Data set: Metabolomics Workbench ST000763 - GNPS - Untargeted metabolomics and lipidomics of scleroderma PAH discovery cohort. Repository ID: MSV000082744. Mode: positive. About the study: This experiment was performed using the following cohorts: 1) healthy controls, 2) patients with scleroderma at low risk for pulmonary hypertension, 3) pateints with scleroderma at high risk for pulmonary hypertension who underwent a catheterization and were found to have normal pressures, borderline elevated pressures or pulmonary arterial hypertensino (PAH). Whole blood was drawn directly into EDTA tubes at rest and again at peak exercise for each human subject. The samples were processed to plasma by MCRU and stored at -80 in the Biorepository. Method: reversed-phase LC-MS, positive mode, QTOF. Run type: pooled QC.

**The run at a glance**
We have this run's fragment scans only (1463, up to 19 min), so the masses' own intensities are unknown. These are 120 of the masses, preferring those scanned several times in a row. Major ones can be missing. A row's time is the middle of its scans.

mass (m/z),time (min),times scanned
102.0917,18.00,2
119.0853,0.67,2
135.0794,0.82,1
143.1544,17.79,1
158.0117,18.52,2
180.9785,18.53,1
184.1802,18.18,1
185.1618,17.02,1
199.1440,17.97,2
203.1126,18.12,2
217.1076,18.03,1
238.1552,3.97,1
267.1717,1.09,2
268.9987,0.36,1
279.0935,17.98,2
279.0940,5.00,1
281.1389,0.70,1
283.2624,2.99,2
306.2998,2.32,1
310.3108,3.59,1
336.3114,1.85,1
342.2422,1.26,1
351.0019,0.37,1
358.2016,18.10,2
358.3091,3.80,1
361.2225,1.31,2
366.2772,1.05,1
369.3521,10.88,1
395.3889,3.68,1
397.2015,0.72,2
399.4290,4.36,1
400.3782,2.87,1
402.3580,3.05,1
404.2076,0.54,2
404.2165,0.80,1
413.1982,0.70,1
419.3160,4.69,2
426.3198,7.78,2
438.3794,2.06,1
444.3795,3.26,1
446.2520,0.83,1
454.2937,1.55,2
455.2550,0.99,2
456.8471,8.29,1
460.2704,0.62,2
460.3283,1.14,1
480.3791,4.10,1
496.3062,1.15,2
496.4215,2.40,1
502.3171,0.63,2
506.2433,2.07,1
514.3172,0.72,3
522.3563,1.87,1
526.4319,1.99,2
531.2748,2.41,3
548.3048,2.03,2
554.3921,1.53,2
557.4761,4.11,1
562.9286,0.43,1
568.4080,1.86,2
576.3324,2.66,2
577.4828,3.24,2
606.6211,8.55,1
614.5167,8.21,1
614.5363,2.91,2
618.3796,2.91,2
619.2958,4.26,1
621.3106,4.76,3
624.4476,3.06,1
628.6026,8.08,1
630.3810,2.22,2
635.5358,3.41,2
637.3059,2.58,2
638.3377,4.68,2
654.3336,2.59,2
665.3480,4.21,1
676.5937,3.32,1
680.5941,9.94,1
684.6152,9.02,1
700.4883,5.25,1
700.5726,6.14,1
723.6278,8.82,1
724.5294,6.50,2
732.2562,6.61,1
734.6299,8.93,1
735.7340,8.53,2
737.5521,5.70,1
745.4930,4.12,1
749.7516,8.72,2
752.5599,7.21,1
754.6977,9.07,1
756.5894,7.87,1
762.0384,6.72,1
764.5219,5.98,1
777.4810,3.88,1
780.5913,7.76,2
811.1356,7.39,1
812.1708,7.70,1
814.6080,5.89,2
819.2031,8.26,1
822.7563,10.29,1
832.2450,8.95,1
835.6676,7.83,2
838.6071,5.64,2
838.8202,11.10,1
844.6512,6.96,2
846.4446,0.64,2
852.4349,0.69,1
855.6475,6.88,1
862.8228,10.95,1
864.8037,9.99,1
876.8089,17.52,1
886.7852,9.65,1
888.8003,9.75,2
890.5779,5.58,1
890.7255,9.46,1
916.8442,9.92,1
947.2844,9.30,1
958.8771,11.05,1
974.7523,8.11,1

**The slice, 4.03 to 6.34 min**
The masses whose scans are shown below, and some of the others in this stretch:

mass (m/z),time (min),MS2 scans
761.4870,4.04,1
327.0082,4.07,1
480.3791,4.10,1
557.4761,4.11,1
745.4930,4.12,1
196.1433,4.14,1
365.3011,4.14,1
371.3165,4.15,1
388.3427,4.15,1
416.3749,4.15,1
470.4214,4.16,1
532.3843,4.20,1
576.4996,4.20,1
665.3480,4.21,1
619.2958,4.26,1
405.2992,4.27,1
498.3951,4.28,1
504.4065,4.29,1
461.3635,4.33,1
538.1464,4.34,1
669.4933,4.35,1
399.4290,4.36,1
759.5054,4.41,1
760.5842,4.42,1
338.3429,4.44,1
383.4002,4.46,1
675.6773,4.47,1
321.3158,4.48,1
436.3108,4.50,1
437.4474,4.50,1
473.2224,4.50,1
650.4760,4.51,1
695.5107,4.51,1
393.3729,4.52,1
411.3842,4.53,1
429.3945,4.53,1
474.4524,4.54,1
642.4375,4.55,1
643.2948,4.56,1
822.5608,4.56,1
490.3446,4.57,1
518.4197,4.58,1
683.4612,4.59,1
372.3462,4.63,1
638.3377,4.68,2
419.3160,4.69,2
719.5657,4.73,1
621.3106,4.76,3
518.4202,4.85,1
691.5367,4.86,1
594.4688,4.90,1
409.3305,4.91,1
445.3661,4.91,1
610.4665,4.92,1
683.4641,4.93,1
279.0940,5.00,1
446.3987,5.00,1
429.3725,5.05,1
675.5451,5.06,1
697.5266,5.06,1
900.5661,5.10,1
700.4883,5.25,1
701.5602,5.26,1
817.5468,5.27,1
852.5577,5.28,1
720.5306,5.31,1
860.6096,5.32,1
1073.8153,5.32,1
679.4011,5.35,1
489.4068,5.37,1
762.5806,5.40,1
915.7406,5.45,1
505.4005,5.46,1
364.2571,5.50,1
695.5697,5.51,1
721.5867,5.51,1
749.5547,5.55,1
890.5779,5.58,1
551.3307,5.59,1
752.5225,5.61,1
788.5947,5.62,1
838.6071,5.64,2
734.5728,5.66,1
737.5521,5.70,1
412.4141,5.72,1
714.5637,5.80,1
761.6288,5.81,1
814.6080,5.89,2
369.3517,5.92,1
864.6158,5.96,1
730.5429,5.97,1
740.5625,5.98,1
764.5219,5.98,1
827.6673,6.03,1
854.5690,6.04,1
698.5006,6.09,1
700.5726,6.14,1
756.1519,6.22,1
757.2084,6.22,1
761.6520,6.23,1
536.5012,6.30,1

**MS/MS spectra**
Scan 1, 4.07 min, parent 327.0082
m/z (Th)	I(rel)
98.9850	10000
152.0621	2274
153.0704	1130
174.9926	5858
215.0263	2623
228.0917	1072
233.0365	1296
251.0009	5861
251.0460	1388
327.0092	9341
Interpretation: Ion C9H19Cl3O4P+, likely [M+H]+ of C9H18Cl3O4P; structure open.

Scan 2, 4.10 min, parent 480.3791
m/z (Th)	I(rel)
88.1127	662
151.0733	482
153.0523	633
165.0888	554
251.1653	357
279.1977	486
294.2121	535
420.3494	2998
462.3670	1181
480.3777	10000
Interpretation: Precursor loses H2O to 462.3670. Low-mass fragments fit 88.1127 C5H14N+. Formula: undetermined. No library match.

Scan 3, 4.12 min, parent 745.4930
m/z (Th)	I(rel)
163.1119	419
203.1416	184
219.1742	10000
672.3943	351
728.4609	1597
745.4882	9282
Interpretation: [M+NH4]+ of C44H61N3O6; best candidate, uncertain: CC(C)(C)c1cc(Cn2c(=O)n(Cc3cc(C(C)(C)C)c(O)c(C(C)(C)C)c3)c(=O)n(Cc3cc(C(C)(C)C)c(O)c(C(C)(C)C)c3)c2=O)ccc1O. Class: Benzene and substituted derivatives.
Structure candidates for C44H61N3O6 [M+NH4]+, most likely first:
CC(C)(C)c1cc(Cn2c(=O)n(Cc3cc(C(C)(C)C)c(O)c(C(C)(C)C)c3)c(=O)n(Cc3cc(C(C)(C)C)c(O)c(C(C)(C)C)c3)c2=O)ccc1O: 0.67
something else: 0.33
Annotated peaks:
745.4882 precursor
728.4609 C44H62N3O6+
219.1742 C15H23O+
163.1119 C11H15O+

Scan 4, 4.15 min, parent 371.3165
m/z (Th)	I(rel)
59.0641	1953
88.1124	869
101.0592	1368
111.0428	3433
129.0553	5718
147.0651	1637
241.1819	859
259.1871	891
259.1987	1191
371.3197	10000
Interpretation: Low-mass fragments fit 129.0553 C6H9O3+, 88.1124 C5H14N+. Formula: undetermined. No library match.

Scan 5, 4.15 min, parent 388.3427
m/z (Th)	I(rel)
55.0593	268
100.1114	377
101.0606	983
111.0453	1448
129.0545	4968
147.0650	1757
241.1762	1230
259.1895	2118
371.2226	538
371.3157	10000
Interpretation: Composition C22H46NO4+; not identified further.
Annotated peaks:
371.3157 C22H43O4+
259.1895 C14H27O4+
147.0650 C6H11O4+
129.0545 C6H9O3+
101.0606 C5H9O2+

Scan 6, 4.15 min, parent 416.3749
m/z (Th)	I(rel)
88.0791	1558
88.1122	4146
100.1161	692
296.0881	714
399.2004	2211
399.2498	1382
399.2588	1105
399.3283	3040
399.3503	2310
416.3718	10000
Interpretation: Composition C24H50NO4+; not identified further. This scan alone may not settle the call.

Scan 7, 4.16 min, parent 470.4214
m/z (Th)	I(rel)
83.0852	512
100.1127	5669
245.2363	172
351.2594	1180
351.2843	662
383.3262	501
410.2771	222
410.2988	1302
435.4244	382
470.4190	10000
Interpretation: Composition C28H56NO4+; not identified further. This scan alone may not settle the call.
Annotated peaks:
470.4190 precursor
100.1127 C6H14N+
83.0852 C6H11+

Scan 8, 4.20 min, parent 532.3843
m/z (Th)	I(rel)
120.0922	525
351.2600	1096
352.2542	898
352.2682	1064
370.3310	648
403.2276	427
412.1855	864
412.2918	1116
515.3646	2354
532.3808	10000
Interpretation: Precursor loses C6H10O5 to 370.3310. Formula: undetermined. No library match.

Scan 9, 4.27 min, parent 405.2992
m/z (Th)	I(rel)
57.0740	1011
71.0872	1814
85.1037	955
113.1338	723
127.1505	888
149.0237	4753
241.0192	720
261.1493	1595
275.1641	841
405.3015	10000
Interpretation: Ion C25H41O4+, likely [M+H]+ of C25H40O4; structure open. This scan alone may not settle the call.
Structure candidates for C25H40O4 [M+H]+, most likely first:
CCCCCCCCOC(=O)c1ccccc1C(=O)OCCC(C)CC(C)(C)C: 0.15
CC(C)CCCCCCOC(=O)c1ccccc1C(=O)OCCCCCC(C)C: 0.10
2-(14-methylhexadecoxycarbonyl)benzoic acid, CCC(C)CCCCCCCCCCCCCOC(=O)c1ccccc1C(=O)O: 0.03
2-O-(6-methylheptyl) 1-O-nonyl benzene-1,2-dicarboxylate, CCCCCCCCCOC(=O)c1ccccc1C(=O)OCCCCCC(C)C: 0.03
something else: 0.69
Annotated peaks:
405.3015 precursor
275.1641 C17H23O3+
261.1493 C16H21O3+
149.0237 C8H5O3+

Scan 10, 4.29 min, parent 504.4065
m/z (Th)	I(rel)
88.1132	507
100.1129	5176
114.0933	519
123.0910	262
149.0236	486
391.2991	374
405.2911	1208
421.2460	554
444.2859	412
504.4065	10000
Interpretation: Tentative composition C31H54NO4+. This scan alone may not settle the call.
Annotated peaks:
504.4065 precursor
391.2991 C28H39O+
149.0236 C8H5O3+
100.1129 C6H14N+
88.1132 C5H14N+

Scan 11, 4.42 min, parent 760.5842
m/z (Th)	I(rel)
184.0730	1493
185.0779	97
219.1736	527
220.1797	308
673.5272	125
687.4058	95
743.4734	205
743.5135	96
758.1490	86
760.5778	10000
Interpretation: Lipid: PC 34:1 (C42H82NO8P, [M+H]+). Sum composition; the individual chains are not resolved.
Annotated peaks:
760.5778 precursor
219.1736 C15H23O+
184.0730 C5H15NO4P+

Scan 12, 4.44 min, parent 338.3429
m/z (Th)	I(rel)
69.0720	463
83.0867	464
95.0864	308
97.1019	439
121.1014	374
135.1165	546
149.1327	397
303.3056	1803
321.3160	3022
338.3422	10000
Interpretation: Composition C22H44NO+; not identified further. Class: Fatty Acyls.
Annotated peaks:
338.3422 precursor
321.3160 C22H41O+
303.3056 C22H39+
149.1327 C11H17+
135.1165 C10H15+
121.1014 C9H13+
97.1019 C7H13+
95.0864 C7H11+
83.0867 C6H11+

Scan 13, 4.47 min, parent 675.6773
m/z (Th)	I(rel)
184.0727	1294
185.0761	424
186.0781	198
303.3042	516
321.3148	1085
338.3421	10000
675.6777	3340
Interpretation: Composition C44H87N2O2+; not identified further. Class: Fatty Acyls.
Annotated peaks:
675.6777 precursor
338.3421 C22H44NO+
321.3148 C22H41O+
303.3042 C22H39+

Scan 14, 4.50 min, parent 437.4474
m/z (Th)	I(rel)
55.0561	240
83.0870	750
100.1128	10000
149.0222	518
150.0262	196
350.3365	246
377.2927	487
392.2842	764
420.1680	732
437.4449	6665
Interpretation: Ion C28H57N2O+, likely [M+H]+ of C28H56N2O; structure open.
Annotated peaks:
437.4449 precursor
100.1128 C6H14N+

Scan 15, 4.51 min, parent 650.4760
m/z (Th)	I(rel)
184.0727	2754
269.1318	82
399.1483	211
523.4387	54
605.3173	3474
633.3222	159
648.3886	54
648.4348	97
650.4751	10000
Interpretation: phosphatidylcholine; PC 26:0; C34H68NO8P; [M+H]+.
Annotated peaks:
650.4751 precursor
184.0727 C5H15NO4P+

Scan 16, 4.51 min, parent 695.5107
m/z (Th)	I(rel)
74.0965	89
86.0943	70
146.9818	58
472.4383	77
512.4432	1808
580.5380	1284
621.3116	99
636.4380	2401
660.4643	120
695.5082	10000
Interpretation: [M+Na]+ of SM 32:2;O2, C37H73N2O6P.
Annotated peaks:
695.5082 precursor
636.4380 C34H64NNaO6P+
512.4432 C32H59NNaO2+

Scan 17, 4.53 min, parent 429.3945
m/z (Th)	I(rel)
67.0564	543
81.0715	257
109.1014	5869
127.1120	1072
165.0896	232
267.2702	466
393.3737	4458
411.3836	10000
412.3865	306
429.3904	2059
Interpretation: Ion C26H53O4+, likely [M+H]+ of C26H52O4; structure open.
Annotated peaks:
429.3904 precursor
411.3836 C26H51O3+
393.3737 C26H49O2+
267.2702 C18H35O+
127.1120 C8H15O+
109.1014 C8H13+

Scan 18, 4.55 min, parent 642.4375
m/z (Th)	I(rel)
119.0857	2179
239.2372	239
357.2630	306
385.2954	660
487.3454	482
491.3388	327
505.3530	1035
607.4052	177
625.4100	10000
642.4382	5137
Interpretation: Level 4: C38H60NO7+.
Annotated peaks:
642.4382 precursor
625.4100 C38H57O7+
505.3530 C30H49O6+
487.3454 C30H47O5+
385.2954 C22H41O5+
119.0857 C9H11+

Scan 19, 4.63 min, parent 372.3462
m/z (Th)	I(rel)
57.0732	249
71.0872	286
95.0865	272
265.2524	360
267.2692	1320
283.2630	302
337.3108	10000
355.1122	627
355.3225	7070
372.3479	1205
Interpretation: Ion C22H46NO3+, likely [M+NH4]+ of C22H42O3; structure open.
Annotated peaks:
372.3479 precursor
355.3225 C22H43O3+
337.3108 C22H41O2+
267.2692 C18H35O+

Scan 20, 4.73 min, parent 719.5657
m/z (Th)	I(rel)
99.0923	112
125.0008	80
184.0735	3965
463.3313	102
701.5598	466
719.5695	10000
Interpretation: Ion C39H80N2O7P+, likely [M+H]+ of C39H79N2O7P; structure open.
Annotated peaks:
719.5695 precursor
701.5598 C39H78N2O6P+
184.0735 C5H15NO4P+

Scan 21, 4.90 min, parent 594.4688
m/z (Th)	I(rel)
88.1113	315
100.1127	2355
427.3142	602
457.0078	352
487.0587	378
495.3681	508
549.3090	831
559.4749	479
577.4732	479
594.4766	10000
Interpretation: Low-mass fragments fit 100.1127 C6H14N+. Formula: undetermined. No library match.

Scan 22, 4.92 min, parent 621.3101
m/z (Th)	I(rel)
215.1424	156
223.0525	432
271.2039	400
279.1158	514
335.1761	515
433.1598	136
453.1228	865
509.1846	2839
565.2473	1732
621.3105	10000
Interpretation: Ion C33H51O7P2+, likely [M+H]+ of C33H50O7P2; structure open. Class: Benzene and substituted derivatives.
Annotated peaks:
621.3105 precursor
565.2473 C29H43O7P2+
509.1846 C25H35O7P2+
453.1228 C21H27O7P2+
279.1158 C15H20O3P+
223.0525 C11H12O3P+
215.1424 C15H19O+

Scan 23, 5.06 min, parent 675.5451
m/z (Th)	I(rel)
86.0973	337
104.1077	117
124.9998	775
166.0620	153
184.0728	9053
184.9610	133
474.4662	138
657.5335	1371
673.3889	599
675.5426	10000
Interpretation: [M+H]+ of SM 32:1;O2, C37H75N2O6P (rule-based lipid annotation).
Annotated peaks:
675.5426 precursor
657.5335 C37H74N2O5P+
184.0728 C5H15NO4P+
124.9998 C2H6O4P+

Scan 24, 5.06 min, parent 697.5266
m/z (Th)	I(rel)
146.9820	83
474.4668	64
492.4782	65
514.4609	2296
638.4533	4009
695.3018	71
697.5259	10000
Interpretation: Comes out with scan 23, and the two masses fit one molecule, C37H75N2O6P, as [M+H]+ there and [M+Na]+ here. [M+Na]+ of SM 32:1;O2, C37H75N2O6P.
Annotated peaks:
697.5259 precursor
638.4533 C34H66NNaO6P+

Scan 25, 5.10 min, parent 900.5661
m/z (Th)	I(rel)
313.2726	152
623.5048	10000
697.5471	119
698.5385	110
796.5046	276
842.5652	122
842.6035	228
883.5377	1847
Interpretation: Fragments are those of a phosphatidylinositol. Mass fits PI 38:6, C47H79O13P, as [M+NH4]+. Sum composition; the individual chains are not resolved.
Annotated peaks:
883.5377 C47H80O13P+

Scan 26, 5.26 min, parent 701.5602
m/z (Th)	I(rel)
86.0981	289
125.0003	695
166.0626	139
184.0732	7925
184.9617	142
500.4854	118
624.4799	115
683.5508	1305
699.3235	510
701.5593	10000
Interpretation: Level 3: SM 34:2;O2 | C39H77N2O6P | [M+H]+. Only the total of carbons and double bonds is known.
Annotated peaks:
701.5593 precursor
683.5508 C39H76N2O5P+
184.0732 C5H15NO4P+
125.0003 C2H6O4P+

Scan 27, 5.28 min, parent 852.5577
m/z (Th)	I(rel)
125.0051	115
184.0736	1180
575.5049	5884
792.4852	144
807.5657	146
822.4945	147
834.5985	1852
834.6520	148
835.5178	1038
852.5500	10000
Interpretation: Formula only (level 4): ion C43H83NO13P+; adduct uncertain.
Annotated peaks:
575.5049 C37H67O4+
184.0736 C5H15NO4P+

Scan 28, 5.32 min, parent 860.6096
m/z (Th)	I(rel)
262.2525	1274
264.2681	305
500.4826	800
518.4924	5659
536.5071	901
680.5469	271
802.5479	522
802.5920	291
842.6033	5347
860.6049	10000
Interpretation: [M+H]+ of C46H85NO13. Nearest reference: Hex2Cer 18:2;O2/16:0; the fit is partial. Double-bond positions are not determined.
Annotated peaks:
860.6049 precursor
842.6033 C46H84NO12+
680.5469 C40H74NO7+
518.4924 C34H64NO2+
500.4826 C34H62NO+
264.2681 C18H34N+
262.2525 C18H32N+

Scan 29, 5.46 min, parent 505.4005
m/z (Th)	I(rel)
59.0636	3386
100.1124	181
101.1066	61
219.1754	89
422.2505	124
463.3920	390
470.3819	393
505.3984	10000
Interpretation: Precursor loses C2H2O to 463.3920. Low-mass fragments fit 100.1124 C6H14N+. Formula: undetermined. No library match.

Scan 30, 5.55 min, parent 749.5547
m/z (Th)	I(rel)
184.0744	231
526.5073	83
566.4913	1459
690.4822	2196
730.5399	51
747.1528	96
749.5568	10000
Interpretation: Ion C41H79N2NaO6P+, likely [M+Na]+ of C41H79N2O6P; structure open. Class: Sphingolipids.
Annotated peaks:
749.5568 precursor
690.4822 C38H70NNaO6P+

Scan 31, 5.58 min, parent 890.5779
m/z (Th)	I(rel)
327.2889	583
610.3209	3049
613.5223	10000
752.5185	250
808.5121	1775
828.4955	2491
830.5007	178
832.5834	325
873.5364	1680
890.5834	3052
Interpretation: phosphatidylinositol; PI 37:4; C46H81O13P; [M+NH4]+.
Annotated peaks:
890.5834 precursor
808.5121 C44H75NO10P+
613.5223 C40H69O4+
327.2889 C20H39O3+

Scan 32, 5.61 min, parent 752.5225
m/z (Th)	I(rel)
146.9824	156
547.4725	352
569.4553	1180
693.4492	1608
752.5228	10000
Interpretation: Ion C40H76NNaO8P+, likely [M+Na]+ of C40H76NO8P; structure open. Class: Glycerophospholipids.
Annotated peaks:
752.5228 precursor
693.4492 C37H67NaO8P+
146.9824 C2H5NaO4P+

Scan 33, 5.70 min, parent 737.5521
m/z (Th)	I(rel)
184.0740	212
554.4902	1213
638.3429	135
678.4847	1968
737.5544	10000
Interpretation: Ion C40H79N2NaO6P+, likely [M+Na]+ of C40H79N2O6P; structure open.
Annotated peaks:
737.5544 precursor
678.4847 C37H70NNaO6P+
554.4902 C35H65NNaO2+

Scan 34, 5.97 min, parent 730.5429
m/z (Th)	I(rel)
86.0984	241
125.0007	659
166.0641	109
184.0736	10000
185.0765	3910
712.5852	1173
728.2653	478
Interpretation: Lipid: PC 32:2 (C40H76NO8P, [M+H]+). Only the total of carbons and double bonds is known.
Annotated peaks:
184.0736 C5H15NO4P+
125.0007 C2H6O4P+

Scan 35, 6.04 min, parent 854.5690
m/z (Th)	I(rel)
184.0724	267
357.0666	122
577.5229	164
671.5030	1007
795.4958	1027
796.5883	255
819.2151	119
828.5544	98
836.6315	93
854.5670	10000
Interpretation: Ion C48H82NNaO8P+, likely [M+Na]+ of C48H82NO8P; structure open. Class: Glycerophospholipids.
Annotated peaks:
854.5670 precursor
795.4958 C45H73NaO8P+

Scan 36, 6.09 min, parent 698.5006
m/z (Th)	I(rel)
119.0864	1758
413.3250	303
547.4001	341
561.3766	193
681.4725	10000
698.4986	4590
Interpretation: Tentative composition C42H68NO7+.
Annotated peaks:
698.4986 precursor
681.4725 C42H65O7+
119.0864 C9H11+

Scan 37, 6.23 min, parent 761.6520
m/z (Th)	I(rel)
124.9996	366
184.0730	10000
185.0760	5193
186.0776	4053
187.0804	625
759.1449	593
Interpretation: Level 3: SM 38:0;O2 | C43H89N2O6P | [M+H]+. Only the total of carbons and double bonds is known.
Annotated peaks:
184.0730 C5H15NO4P+

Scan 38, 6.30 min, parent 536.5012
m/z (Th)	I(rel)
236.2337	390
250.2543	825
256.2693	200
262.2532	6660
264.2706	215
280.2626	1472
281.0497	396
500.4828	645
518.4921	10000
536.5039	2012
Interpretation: Ion C34H66NO3+, likely [M+H]+ of C34H65NO3; structure open. Class: Sphingolipids.
Annotated peaks:
536.5039 precursor
518.4921 C34H64NO2+
500.4828 C34H62NO+
280.2626 C18H34NO+
262.2532 C18H32N+
250.2543 C17H32N+

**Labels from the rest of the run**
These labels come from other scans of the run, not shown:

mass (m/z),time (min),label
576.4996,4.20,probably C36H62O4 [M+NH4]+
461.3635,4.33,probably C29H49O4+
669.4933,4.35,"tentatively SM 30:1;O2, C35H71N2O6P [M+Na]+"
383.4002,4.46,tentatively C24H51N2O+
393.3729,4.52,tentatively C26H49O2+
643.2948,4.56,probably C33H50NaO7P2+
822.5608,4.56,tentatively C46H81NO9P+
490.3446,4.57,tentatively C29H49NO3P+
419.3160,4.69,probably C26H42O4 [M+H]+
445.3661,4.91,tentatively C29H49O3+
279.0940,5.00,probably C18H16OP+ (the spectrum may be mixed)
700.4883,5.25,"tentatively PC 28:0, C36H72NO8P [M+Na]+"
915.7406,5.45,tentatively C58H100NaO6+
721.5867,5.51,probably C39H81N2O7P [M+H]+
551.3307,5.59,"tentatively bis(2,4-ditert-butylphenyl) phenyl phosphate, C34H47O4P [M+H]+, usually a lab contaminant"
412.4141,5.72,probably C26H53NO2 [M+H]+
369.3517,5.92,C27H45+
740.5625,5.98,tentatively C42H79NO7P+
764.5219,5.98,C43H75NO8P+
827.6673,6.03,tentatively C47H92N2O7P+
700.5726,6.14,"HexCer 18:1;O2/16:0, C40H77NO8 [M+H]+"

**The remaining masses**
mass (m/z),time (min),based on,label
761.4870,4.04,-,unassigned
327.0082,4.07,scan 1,probably C9H18Cl3O4P [M+H]+
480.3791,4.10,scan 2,unassigned
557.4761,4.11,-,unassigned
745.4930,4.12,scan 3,"tentatively CC(C)(C)c1cc(Cn2c(=O)n(Cc3cc(C(C)(C)C)c(O)c(C(C)(C)C)c3)c(=O)n(Cc3cc(C(C)(C)C)c(O)c(C(C)(C)C)c3)c2=O)ccc1O, C44H61N3O6 [M+NH4]+, usually a lab contaminant"
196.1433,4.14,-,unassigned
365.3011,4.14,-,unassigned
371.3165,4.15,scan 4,unassigned
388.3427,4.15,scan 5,C22H46NO4+
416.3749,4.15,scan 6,probably C24H50NO4+
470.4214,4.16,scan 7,probably C28H56NO4+
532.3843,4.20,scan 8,unassigned
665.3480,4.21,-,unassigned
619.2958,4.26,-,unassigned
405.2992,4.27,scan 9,probably C25H40O4 [M+H]+
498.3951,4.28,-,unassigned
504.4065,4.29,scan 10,tentatively C31H54NO4+
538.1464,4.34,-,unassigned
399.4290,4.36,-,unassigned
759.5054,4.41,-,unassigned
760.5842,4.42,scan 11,"PC 34:1, C42H82NO8P [M+H]+"
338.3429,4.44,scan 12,C22H44NO+
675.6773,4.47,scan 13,C44H87N2O2+
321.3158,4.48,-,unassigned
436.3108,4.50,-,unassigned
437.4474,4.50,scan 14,probably C28H56N2O [M+H]+
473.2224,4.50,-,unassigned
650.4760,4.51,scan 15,"PC 26:0, C34H68NO8P [M+H]+"
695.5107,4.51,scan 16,"SM 32:2;O2, C37H73N2O6P [M+Na]+"
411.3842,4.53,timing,probably [M+H-H2O]+ of the molecule that gives 429.3945 (C26H52O4)
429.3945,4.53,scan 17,probably C26H52O4 [M+H]+
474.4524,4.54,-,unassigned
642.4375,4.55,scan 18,C38H60NO7+
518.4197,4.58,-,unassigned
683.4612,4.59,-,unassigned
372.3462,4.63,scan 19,probably C22H42O3 [M+NH4]+
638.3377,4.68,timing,probably [M+NH4]+ of the molecule that gives 621.3106 (C33H50O7P2)
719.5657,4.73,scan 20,probably C39H79N2O7P [M+H]+
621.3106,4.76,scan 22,probably C33H50O7P2 [M+H]+
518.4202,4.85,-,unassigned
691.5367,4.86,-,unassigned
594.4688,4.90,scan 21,unassigned
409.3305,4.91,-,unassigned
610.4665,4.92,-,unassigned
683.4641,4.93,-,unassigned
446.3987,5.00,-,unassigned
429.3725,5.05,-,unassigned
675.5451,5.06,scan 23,"SM 32:1;O2, C37H75N2O6P [M+H]+"
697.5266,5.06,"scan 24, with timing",probably [M+Na]+ of the molecule that gives 675.5451 (SM 32:1;O2)
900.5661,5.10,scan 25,"PI 38:6, C47H79O13P [M+NH4]+"
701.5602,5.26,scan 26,"SM 34:2;O2, C39H77N2O6P [M+H]+"
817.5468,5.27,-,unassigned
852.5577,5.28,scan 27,C43H83NO13P+
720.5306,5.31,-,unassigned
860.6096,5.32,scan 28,"tentatively Hex2Cer 18:2;O2/16:0 or an isomer, C46H85NO13 [M+H]+"
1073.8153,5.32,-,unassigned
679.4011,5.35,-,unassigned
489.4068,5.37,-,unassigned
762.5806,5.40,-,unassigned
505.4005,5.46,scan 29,unassigned
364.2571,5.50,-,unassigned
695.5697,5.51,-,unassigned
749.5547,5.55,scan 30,probably C41H79N2O6P [M+Na]+
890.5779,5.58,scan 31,"PI 37:4, C46H81O13P [M+NH4]+"
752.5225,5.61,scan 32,probably C40H76NO8P [M+Na]+
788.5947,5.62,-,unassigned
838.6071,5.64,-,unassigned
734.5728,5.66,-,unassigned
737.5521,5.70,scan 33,probably C40H79N2O6P [M+Na]+
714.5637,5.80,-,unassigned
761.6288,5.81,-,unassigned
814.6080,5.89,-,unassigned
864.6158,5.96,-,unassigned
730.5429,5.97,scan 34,"PC 32:2, C40H76NO8P [M+H]+"
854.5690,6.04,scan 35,probably C48H82NO8P [M+Na]+
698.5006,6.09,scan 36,tentatively C42H68NO7+
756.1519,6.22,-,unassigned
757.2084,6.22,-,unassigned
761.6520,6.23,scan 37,"SM 38:0;O2, C43H89N2O6P [M+H]+"
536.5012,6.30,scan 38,probably C34H65NO3 [M+H]+

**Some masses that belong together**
- At 4.53 min, 2 masses probably come from one molecule, C26H52O4: 429.3945 [M+H]+ and 411.3842 [M+H-H2O]+.
- At 4.76 min, 2 masses probably come from one molecule, C33H50O7P2: 621.3106 [M+H]+ and 638.3377 [M+NH4]+.
- At 5.06 min, 2 masses probably come from one molecule, SM 32:1;O2 (C37H75N2O6P): 675.5451 [M+H]+ and 697.5266 [M+Na]+.